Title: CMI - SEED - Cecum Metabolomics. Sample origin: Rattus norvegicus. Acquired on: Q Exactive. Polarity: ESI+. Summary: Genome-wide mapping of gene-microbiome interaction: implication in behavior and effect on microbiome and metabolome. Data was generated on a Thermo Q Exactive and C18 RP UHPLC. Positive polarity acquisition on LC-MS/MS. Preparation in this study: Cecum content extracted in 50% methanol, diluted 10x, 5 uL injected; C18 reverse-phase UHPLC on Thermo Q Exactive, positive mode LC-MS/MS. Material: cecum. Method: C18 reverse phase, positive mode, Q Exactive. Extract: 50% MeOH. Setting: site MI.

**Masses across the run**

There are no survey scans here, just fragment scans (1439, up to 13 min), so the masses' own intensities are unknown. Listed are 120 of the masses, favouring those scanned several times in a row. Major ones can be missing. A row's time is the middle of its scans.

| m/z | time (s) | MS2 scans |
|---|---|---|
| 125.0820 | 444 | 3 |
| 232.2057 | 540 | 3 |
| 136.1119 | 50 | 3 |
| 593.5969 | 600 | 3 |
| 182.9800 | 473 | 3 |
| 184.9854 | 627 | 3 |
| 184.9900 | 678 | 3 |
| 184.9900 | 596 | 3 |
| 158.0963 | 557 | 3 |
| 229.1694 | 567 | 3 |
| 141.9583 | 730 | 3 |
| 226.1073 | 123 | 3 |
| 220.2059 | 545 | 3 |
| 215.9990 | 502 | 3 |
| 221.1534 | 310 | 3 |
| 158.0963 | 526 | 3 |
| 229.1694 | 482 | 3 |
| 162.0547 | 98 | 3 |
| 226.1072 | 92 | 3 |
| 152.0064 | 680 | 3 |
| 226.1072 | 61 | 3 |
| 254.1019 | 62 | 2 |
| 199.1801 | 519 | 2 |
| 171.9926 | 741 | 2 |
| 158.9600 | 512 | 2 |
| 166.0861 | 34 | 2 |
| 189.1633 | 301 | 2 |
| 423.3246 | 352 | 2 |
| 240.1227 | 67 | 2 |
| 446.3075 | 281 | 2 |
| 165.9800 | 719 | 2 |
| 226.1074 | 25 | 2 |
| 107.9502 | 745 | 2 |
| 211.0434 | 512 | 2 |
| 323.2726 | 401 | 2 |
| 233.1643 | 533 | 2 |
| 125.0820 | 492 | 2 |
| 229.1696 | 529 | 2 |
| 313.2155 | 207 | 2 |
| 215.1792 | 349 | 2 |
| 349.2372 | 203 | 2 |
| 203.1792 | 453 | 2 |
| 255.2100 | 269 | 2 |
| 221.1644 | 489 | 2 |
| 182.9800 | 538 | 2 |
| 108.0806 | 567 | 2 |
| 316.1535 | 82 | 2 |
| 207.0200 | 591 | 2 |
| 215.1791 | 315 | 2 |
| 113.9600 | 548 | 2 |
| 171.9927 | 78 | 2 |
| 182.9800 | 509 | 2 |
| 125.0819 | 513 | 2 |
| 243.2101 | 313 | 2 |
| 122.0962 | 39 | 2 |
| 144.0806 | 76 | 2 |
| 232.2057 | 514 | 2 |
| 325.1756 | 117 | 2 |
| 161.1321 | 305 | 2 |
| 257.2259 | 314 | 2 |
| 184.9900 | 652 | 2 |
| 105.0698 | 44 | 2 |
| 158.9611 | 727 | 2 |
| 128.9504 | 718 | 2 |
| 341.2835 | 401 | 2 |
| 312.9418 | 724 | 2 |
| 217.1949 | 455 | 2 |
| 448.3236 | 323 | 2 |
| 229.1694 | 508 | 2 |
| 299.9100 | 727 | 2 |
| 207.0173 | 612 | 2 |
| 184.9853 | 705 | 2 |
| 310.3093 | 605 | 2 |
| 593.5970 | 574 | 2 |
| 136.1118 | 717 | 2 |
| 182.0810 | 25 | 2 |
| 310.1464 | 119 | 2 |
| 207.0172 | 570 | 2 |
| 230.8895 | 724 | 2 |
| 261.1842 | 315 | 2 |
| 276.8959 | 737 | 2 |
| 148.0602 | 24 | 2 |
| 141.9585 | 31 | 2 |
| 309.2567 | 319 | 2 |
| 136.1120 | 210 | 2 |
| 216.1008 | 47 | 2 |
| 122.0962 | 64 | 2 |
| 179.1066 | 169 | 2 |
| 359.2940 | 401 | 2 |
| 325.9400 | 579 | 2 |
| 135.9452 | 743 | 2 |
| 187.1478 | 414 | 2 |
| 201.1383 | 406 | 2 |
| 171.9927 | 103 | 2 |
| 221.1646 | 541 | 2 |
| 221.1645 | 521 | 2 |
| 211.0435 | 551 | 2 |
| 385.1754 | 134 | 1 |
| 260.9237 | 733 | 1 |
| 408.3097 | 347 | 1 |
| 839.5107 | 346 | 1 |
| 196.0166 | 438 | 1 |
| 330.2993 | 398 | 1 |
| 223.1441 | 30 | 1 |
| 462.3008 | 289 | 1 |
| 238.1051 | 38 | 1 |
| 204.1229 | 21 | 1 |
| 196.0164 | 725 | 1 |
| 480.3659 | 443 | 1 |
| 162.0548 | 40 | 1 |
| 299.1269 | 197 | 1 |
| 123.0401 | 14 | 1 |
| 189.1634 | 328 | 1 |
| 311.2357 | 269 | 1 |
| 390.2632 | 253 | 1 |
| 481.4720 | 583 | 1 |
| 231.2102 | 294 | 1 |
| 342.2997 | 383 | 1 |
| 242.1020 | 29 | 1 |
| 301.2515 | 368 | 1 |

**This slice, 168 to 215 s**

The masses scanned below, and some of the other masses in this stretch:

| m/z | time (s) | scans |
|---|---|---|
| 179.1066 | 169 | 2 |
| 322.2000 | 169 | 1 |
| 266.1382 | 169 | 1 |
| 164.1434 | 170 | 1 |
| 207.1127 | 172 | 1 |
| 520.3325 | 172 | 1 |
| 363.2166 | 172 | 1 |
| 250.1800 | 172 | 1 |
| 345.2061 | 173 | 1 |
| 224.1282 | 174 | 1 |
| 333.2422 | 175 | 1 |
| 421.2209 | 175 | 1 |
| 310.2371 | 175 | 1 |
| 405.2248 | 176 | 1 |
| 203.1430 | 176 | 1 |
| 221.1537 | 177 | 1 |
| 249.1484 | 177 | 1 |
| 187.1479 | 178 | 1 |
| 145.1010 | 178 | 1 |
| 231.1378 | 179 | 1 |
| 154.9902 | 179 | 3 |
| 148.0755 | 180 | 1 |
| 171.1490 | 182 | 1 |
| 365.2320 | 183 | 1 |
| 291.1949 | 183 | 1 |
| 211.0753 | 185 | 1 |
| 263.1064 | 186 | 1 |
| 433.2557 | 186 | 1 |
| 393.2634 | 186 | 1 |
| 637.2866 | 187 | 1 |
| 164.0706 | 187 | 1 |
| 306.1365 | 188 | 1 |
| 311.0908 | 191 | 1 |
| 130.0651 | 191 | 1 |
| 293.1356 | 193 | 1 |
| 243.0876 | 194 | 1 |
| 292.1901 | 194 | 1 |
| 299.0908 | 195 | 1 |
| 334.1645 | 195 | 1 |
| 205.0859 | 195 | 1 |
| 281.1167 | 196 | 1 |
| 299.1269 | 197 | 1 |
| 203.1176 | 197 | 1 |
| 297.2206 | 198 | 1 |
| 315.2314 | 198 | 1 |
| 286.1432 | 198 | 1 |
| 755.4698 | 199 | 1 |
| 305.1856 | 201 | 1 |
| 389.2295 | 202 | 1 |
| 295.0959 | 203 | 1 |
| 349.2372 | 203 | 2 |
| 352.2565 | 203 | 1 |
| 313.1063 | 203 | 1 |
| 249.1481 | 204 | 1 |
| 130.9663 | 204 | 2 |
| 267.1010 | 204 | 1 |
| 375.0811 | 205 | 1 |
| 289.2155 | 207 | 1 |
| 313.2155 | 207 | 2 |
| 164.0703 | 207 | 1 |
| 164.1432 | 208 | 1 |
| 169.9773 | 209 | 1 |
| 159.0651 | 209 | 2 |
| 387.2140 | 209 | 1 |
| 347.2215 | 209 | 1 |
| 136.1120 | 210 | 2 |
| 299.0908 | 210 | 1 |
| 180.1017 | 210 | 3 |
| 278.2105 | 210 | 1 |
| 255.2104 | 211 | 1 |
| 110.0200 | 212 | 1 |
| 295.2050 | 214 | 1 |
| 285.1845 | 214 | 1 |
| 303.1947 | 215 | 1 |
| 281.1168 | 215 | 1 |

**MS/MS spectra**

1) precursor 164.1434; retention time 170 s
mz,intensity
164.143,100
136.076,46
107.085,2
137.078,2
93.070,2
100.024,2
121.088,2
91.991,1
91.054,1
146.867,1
Ion formula C11H18N+; adduct and structure open.

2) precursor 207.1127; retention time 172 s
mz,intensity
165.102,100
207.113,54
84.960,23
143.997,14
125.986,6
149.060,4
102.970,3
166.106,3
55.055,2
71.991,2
Probably not a sample metabolite as such: calcium adduct ion, CaC5H19N4O2+. Estimated probability 0.59.

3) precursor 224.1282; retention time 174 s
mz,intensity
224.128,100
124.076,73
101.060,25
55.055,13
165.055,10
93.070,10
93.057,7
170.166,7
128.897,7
Best ion formula, uncertain: C12H18NO3+. Estimated probability 0.65.

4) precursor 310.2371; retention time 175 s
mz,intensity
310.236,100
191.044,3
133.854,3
Best ion formula, uncertain: C18H32NO3+. A better scan would help confirm this.

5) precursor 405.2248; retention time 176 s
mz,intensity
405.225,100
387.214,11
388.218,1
Likely formula C21H34O6 ([M+Na]+, ion C21H34NaO6+). Estimated probability 0.98.
Chance of each structure for C21H34O6 [M+Na]+:
  Sarcostin, CC(O)C1(O)CCC2(O)C3(O)CC=C4CC(O)CCC4(C)C3CC(O)C12C: 16%
  CC(O)C1(O)CCC2(O)C3CC=C4CC(O)CCC4(C)C3C(O)C2(O)C1C: 3%
  none of these: 81%

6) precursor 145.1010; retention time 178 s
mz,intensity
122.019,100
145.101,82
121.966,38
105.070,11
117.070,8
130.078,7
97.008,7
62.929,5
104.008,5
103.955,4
Ion formula C11H13+; adduct and structure open. A better scan would help confirm this. Much of the strong signal is not assigned to this ion.

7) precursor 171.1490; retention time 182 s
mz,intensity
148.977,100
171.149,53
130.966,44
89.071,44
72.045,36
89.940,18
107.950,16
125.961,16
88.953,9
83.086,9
Best ion formula, uncertain: C9H19N2O+. Much of the strong signal is not assigned to this ion.

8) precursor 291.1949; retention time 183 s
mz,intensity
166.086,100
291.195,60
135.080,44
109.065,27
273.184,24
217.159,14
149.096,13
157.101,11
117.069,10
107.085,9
Ion formula C18H27O3+; adduct and structure open. Estimated probability 0.99.

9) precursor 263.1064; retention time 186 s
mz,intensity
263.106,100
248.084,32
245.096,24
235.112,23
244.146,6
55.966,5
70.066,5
Mass differences fit H2O to 245.096, CO to 235.112. Small ions: 70.066 C4H8N+.

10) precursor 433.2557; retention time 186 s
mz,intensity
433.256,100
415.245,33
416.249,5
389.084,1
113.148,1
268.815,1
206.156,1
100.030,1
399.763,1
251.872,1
Best ion formula, uncertain: C23H38NaO6+. Estimated probability 0.65.

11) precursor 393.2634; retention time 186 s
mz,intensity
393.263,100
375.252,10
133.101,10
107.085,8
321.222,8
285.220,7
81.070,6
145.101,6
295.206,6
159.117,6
Best ion formula, uncertain: C23H37O5+. Estimated probability 0.67.
Chance of each structure for C23H36O5 [M+H]+:
  CC1=C2C(O)C(=O)C3(C)C(C)CC4OCC4(C)C3C(C)C(O)(CC1O)C2(C)C: 7%
  CC1=C2C(O)C(=O)C3(C)C(O)CC4OCC4(C)C3C(C)C(O)(CC1C)C2(C)C: 6%
  CC1=C2C(C)C(=O)C3(C)C(C)CC4OCC4(O)C3C(O)C(O)(CC1C)C2(C)C: 3%
  CC1=C2C(C)C(=O)C3(C)C(O)CC4OCC4(C)C3C(C)C(O)(CC1O)C2(C)C: 3%
  none of these: 81%

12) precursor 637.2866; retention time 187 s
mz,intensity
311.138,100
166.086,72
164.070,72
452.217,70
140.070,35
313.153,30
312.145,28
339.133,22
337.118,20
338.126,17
Best ion formula, uncertain: C33H41N4O9+. A better scan would help confirm this. Estimated probability 0.71.

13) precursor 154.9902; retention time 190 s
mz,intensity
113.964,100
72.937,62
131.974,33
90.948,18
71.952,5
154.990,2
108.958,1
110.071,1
Likely inorganic or metal-containing ion. Estimated probability 0.80.

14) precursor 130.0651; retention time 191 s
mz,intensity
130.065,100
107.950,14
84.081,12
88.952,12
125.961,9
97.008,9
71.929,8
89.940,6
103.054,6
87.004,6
Best ion formula, uncertain: C9H8N+. A better scan would help confirm this.

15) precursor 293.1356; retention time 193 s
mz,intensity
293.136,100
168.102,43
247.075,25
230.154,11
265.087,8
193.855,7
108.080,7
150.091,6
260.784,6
Small ions: 150.091 C9H12NO+, 108.080 C7H10N+.

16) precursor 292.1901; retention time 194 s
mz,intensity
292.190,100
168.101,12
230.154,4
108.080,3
Best ion formula, uncertain: C17H26NO3+. Estimated probability 0.80.

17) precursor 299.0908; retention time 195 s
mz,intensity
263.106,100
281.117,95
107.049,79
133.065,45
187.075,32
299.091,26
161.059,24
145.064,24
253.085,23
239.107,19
Probably not a sample metabolite as such: calcium adduct ion, CaC14H20O3Na+. Estimated probability 0.54.

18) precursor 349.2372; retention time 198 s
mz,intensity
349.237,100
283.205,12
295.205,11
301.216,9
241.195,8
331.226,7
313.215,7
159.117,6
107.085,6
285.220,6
Tentatively Alfadolone, CC12CC(=O)C3C(CCC4CC(O)CCC43C)C1CCC2C(=O)CO (C21H32O4, [M+H]+). Estimated probability 0.61. Class: Steroids and steroid derivatives.
Chance of each structure for C21H32O4 [M+H]+:
  Alfadolone, CC12CC(=O)C3C(CCC4CC(O)CCC43C)C1CCC2C(=O)CO: 61%
  CC(=O)C1(O)CCC2C3CCC4CC(O)CCC4(C)C3C(=O)CC21C: 7%
  CC12CCCCC1CCC1C2C2CC3(C(O)O2)C(C(=O)CO)CCC13: 5%
  CC12CCC(O)CC1CCC1C2C(=O)CC2(C)C1CCC(=O)C2(C)O: 4%
  none of these: 23%

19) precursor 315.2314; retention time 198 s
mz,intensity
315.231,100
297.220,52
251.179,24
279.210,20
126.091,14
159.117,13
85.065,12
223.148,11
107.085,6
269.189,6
Ion formula C21H31O2+; adduct and structure open. Estimated probability 1.00. Class: Steroids and steroid derivatives.
Chance of each structure:
  7-Dehydropregnenolone, CC(=O)C1CCC2C3=CC=C4CC(O)CCC4(C)C3CCC12C as [M+H]+: 23%
  Alfaxalone, CC(=O)C1CCC2C3CCC4CC(O)CCC4(C)C3C(=O)CC12C as [M+H-H2O]+: 14%
  7alpha-hydroxypregnenolone, CC(=O)C1CCC2C3C(O)C=C4CC(O)CCC4(C)C3CCC12C as [M+H-H2O]+: 3%
  none of these: 60%

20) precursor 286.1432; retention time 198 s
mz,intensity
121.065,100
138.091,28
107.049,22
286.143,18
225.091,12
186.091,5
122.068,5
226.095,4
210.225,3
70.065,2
[M+H]+ of C17H19NO3, probably 3-(4-hydroxyphenyl)-N-[2-(4-hydroxyphenyl)ethyl]propanamide, O=C(CCc1ccc(O)cc1)NCCc1ccc(O)cc1. Estimated probability 0.72. Class: Phenols.
Chance of each structure for C17H19NO3 [M+H]+:
  3-(4-hydroxyphenyl)-N-[2-(4-hydroxyphenyl)ethyl]propanamide, O=C(CCc1ccc(O)cc1)NCCc1ccc(O)cc1: 72%
  none of these: 28%

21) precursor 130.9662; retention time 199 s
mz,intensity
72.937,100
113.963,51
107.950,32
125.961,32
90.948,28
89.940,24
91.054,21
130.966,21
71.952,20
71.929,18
Likely inorganic or metal-containing ion. Estimated probability 0.80.

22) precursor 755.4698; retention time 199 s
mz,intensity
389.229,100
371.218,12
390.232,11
Ion formula C42H68NaO10+; adduct and structure open. Estimated probability 0.95. Class: Fatty Acyls.

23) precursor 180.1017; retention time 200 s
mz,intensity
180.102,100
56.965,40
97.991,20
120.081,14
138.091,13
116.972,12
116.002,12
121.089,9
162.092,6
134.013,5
Ion formula C10H14NO2+; adduct and structure open.

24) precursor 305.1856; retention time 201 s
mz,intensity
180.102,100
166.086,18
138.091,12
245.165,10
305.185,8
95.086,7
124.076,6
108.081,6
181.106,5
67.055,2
Ion formula C17H25N2O3+; adduct and structure open. Estimated probability 0.98.

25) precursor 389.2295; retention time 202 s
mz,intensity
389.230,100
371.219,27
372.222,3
Tentatively Arbaprostil, CCCCCC(C)(O)C=CC1C(O)CC(=O)C1CC=CCCCC(=O)O (C21H34O5, [M+Na]+). Estimated probability 0.65. Class: Fatty Acyls.
Chance of each structure for C21H34O5 [M+Na]+:
  Arbaprostil, CCCCCC(C)(O)C=CC1C(O)CC(=O)C1CC=CCCCC(=O)O: 65%
  Prostaglandin E2 methyl ester, CCCCCC(O)C=CC1C(O)CC(=O)C1CC=CCCCC(=O)OC: 4%
  CCCCCC(O)C=CC1C(CCCCCCC(=O)O)=C(C=O)CC1O: 3%
  none of these: 28%

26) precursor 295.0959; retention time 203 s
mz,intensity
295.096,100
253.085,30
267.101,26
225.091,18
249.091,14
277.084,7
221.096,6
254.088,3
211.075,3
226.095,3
Ion formula C18H15O4+; adduct and structure open. Estimated probability 1.00.

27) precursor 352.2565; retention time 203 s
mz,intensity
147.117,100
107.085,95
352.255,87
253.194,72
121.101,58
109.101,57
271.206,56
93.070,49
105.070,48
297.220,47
Small ions: 147.117 C11H15+, 121.101 C9H13+, 109.101 C8H13+, 107.085 C8H11+, 93.070 C7H9+.

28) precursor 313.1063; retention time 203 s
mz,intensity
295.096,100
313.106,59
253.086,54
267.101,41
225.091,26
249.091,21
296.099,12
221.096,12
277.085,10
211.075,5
Likely formula C18H16O5 ([M+H]+, ion C18H17O5+). Estimated probability 0.90.

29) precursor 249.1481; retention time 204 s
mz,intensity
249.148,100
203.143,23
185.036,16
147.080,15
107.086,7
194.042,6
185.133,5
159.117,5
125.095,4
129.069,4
Likely formula C15H20O3 ([M+H]+, ion C15H21O3+). Estimated probability 0.86.
Chance of each structure for C15H20O3 [M+H]+:
  Quadrone, CC1(C)CC23C4COC(=O)C2CCC1C3CC4=O: 7%
  gamma-lactone-2-keto[5.5.5.5]fenestrane, CC1(C)CC2(C)CC(=O)C3OC(=O)C4CCC1C432: 6%
  Terrecyclic Acid, C=C1C(=O)CC2C3CCC(C(=O)O)C12CC3(C)C: 4%
  none of these: 83%

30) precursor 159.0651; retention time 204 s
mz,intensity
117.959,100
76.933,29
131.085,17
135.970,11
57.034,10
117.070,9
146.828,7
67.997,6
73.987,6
Likely inorganic or metal-containing ion. Estimated probability 0.80.

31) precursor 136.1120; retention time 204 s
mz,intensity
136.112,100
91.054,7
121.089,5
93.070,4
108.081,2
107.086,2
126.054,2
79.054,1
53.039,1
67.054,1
Ion formula C9H14N+; adduct and structure open. Estimated probability 1.00.

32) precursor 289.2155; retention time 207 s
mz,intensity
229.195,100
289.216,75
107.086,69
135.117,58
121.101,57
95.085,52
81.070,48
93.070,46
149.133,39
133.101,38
Ion formula C19H29O2+; adduct and structure open. Estimated probability 1.00.

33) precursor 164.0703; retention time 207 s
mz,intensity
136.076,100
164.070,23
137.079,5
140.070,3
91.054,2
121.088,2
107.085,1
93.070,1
Ion formula C9H10NO2+; adduct and structure open. Estimated probability 0.99.

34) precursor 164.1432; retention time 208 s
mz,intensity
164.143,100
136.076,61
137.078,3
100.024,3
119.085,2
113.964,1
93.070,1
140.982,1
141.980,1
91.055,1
Ion formula C11H18N+; adduct and structure open.

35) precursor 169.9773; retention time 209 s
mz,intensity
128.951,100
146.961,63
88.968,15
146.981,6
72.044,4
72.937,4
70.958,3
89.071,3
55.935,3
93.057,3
Likely inorganic or metal-containing ion. Estimated probability 0.80.

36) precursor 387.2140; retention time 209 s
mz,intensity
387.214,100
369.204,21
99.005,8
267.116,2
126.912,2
Ion formula C21H32NaO5+; adduct and structure open. Estimated probability 0.95.

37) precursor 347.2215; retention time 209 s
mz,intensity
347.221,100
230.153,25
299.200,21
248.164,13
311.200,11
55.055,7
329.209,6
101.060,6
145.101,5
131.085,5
Best ion formula, uncertain: C21H31O4+. Estimated probability 0.64.

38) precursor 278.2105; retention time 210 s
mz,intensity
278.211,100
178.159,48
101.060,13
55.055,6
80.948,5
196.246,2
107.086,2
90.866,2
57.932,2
Ion formula C17H28NO2+; adduct and structure open. Estimated probability 1.00.

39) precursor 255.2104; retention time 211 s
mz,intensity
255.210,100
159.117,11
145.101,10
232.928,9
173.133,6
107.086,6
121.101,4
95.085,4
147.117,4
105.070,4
Ion formula C19H27+; adduct and structure open. Estimated probability 1.00.
Chance of each structure for C19H30O2 [M+H-2H2O]+:
  CC12C=CCC1C1C(O)CC3CC(O)CCC3(C)C1CC2: 8%
  CC12C=CC3C(CCC4CC(O)CCC43C)C1CCC2O: 5%
  Cetadiol, CC12CCC3C(CC=C4CC(O)CCC43C)C1CC(O)C2: 3%
  none of these: 84%

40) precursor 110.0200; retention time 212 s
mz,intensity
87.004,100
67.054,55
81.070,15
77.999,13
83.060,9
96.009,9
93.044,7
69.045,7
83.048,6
Likely inorganic or metal-containing ion. A better scan would help confirm this. Estimated probability 0.90.

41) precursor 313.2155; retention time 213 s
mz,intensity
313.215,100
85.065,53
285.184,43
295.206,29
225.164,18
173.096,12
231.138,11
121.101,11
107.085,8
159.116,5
This mass peaks at the same time as that of scan 18, and the two masses fit one molecule, C21H32O4, as [M+H]+ there and [M+H-2H2O]+ here. That would make the ion C21H29O2+.

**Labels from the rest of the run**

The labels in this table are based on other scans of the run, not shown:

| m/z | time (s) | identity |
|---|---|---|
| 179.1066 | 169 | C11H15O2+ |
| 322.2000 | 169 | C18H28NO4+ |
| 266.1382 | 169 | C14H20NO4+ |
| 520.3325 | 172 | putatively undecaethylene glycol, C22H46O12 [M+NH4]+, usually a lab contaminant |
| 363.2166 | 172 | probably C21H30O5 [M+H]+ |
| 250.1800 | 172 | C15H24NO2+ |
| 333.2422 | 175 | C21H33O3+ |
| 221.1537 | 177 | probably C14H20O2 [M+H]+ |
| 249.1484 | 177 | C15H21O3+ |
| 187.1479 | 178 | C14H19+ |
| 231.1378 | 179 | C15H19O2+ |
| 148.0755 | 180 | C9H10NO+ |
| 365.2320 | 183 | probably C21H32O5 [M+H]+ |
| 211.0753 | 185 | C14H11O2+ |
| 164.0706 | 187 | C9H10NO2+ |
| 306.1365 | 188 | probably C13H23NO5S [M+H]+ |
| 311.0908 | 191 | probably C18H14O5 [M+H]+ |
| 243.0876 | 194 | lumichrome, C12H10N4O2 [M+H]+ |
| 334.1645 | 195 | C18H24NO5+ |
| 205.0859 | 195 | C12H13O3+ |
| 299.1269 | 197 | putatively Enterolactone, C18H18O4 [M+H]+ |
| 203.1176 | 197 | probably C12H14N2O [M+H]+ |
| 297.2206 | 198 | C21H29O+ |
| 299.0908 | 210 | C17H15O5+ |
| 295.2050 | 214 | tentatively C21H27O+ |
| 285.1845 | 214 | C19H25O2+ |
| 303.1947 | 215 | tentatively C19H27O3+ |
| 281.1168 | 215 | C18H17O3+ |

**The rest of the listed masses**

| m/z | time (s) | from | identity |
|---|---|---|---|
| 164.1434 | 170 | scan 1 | probably C11H18N+ |
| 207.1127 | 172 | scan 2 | probably a calcium adduct ion |
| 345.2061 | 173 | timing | probably [M+H-H2O]+ of the molecule that gives 363.2166 (C21H30O5) |
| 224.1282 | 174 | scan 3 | tentatively C12H18NO3+ |
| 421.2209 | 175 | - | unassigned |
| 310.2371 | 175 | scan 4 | tentatively C18H32NO3+ |
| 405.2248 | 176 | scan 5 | probably C21H34O6 [M+Na]+ |
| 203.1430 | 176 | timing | probably [M+H-H2O]+ of the molecule that gives 221.1537 (C14H20O2) |
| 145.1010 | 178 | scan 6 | probably C11H13+ (the spectrum may be mixed) |
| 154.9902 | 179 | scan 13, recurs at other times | probably an inorganic or metal-containing ion (perhaps background, or a peak's tail) |
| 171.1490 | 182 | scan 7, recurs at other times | tentatively C9H19N2O+ (the spectrum may be mixed) (perhaps background, or a peak's tail) |
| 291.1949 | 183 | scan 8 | C18H27O3+ |
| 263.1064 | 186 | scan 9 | unassigned |
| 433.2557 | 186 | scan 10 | tentatively C23H38NaO6+ |
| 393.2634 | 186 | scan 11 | tentatively C23H37O5+ |
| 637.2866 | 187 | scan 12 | tentatively C33H41N4O9+ |
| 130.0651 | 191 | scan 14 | tentatively C9H8N+ |
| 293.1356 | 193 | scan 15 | unassigned |
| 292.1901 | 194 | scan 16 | tentatively C17H26NO3+ |
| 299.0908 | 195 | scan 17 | probably a calcium adduct ion |
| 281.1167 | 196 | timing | probably [M+H-H2O]+ of the molecule that gives 299.1269 (putatively Enterolactone) |
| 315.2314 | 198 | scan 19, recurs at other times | C21H31O2+ (perhaps background, or a peak's tail) |
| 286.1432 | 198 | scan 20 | likely 3-(4-hydroxyphenyl)-N-[2-(4-hydroxyphenyl)ethyl]propanamide, C17H19NO3 [M+H]+ |
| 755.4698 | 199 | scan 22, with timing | probably [2M+Na]+ of the molecule that gives 389.2295 (tentatively Arbaprostil) |
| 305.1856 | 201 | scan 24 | C17H25N2O3+ |
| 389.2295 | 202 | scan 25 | tentatively Arbaprostil, C21H34O5 [M+Na]+ |
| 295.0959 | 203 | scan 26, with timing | probably [M+H-H2O]+ of the molecule that gives 313.1063 (C18H16O5) |
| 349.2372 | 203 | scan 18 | tentatively Alfadolone, C21H32O4 [M+H]+ |
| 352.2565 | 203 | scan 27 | unassigned |
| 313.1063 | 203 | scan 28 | probably C18H16O5 [M+H]+ |
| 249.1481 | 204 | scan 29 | probably C15H20O3 [M+H]+ |
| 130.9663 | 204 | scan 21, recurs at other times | probably an inorganic or metal-containing ion (perhaps background, or a peak's tail) |
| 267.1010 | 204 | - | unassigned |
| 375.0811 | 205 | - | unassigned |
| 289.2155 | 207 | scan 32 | C19H29O2+ |
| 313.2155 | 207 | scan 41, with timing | probably [M+H-2H2O]+ of the molecule that gives 349.2372 (tentatively Alfadolone) |
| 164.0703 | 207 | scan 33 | C9H10NO2+ |
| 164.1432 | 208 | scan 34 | probably C11H18N+ |
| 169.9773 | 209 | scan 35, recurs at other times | probably an inorganic or metal-containing ion (perhaps background, or a peak's tail) |
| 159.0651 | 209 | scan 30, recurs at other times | probably an inorganic or metal-containing ion (perhaps background, or a peak's tail) |
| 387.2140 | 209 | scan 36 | C21H32NaO5+ |
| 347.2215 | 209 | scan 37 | tentatively C21H31O4+ |
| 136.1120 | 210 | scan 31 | C9H14N+ |
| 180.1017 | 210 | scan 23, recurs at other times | probably C10H14NO2+ (perhaps background, or a peak's tail) |
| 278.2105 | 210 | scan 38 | C17H28NO2+ |
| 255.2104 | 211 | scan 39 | C19H27+ |
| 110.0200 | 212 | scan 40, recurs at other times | probably an inorganic or metal-containing ion (perhaps background, or a peak's tail) |

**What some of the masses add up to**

- At 172 s, 2 masses probably come from one molecule, C21H30O5: 363.2166 [M+H]+ and 345.2061 [M+H-H2O]+.
- At 177 s, 2 masses probably come from one molecule, C14H20O2: 221.1537 [M+H]+ and 203.1430 [M+H-H2O]+.
- At 197 s, 2 masses probably come from one molecule, putatively Enterolactone (C18H18O4): 299.1269 [M+H]+ and 281.1167 [M+H-H2O]+.
- At 202 s, 2 masses probably come from one molecule, tentatively Arbaprostil (C21H34O5): 389.2295 [M+Na]+ and 755.4698 [2M+Na]+.
- At 203 s, 2 masses probably come from one molecule, tentatively Alfadolone (C21H32O4): 349.2372 [M+H]+ and 313.2155 [M+H-2H2O]+.
- At 203 s, 2 masses probably come from one molecule, C18H16O5: 313.1063 [M+H]+ and 295.0959 [M+H-H2O]+.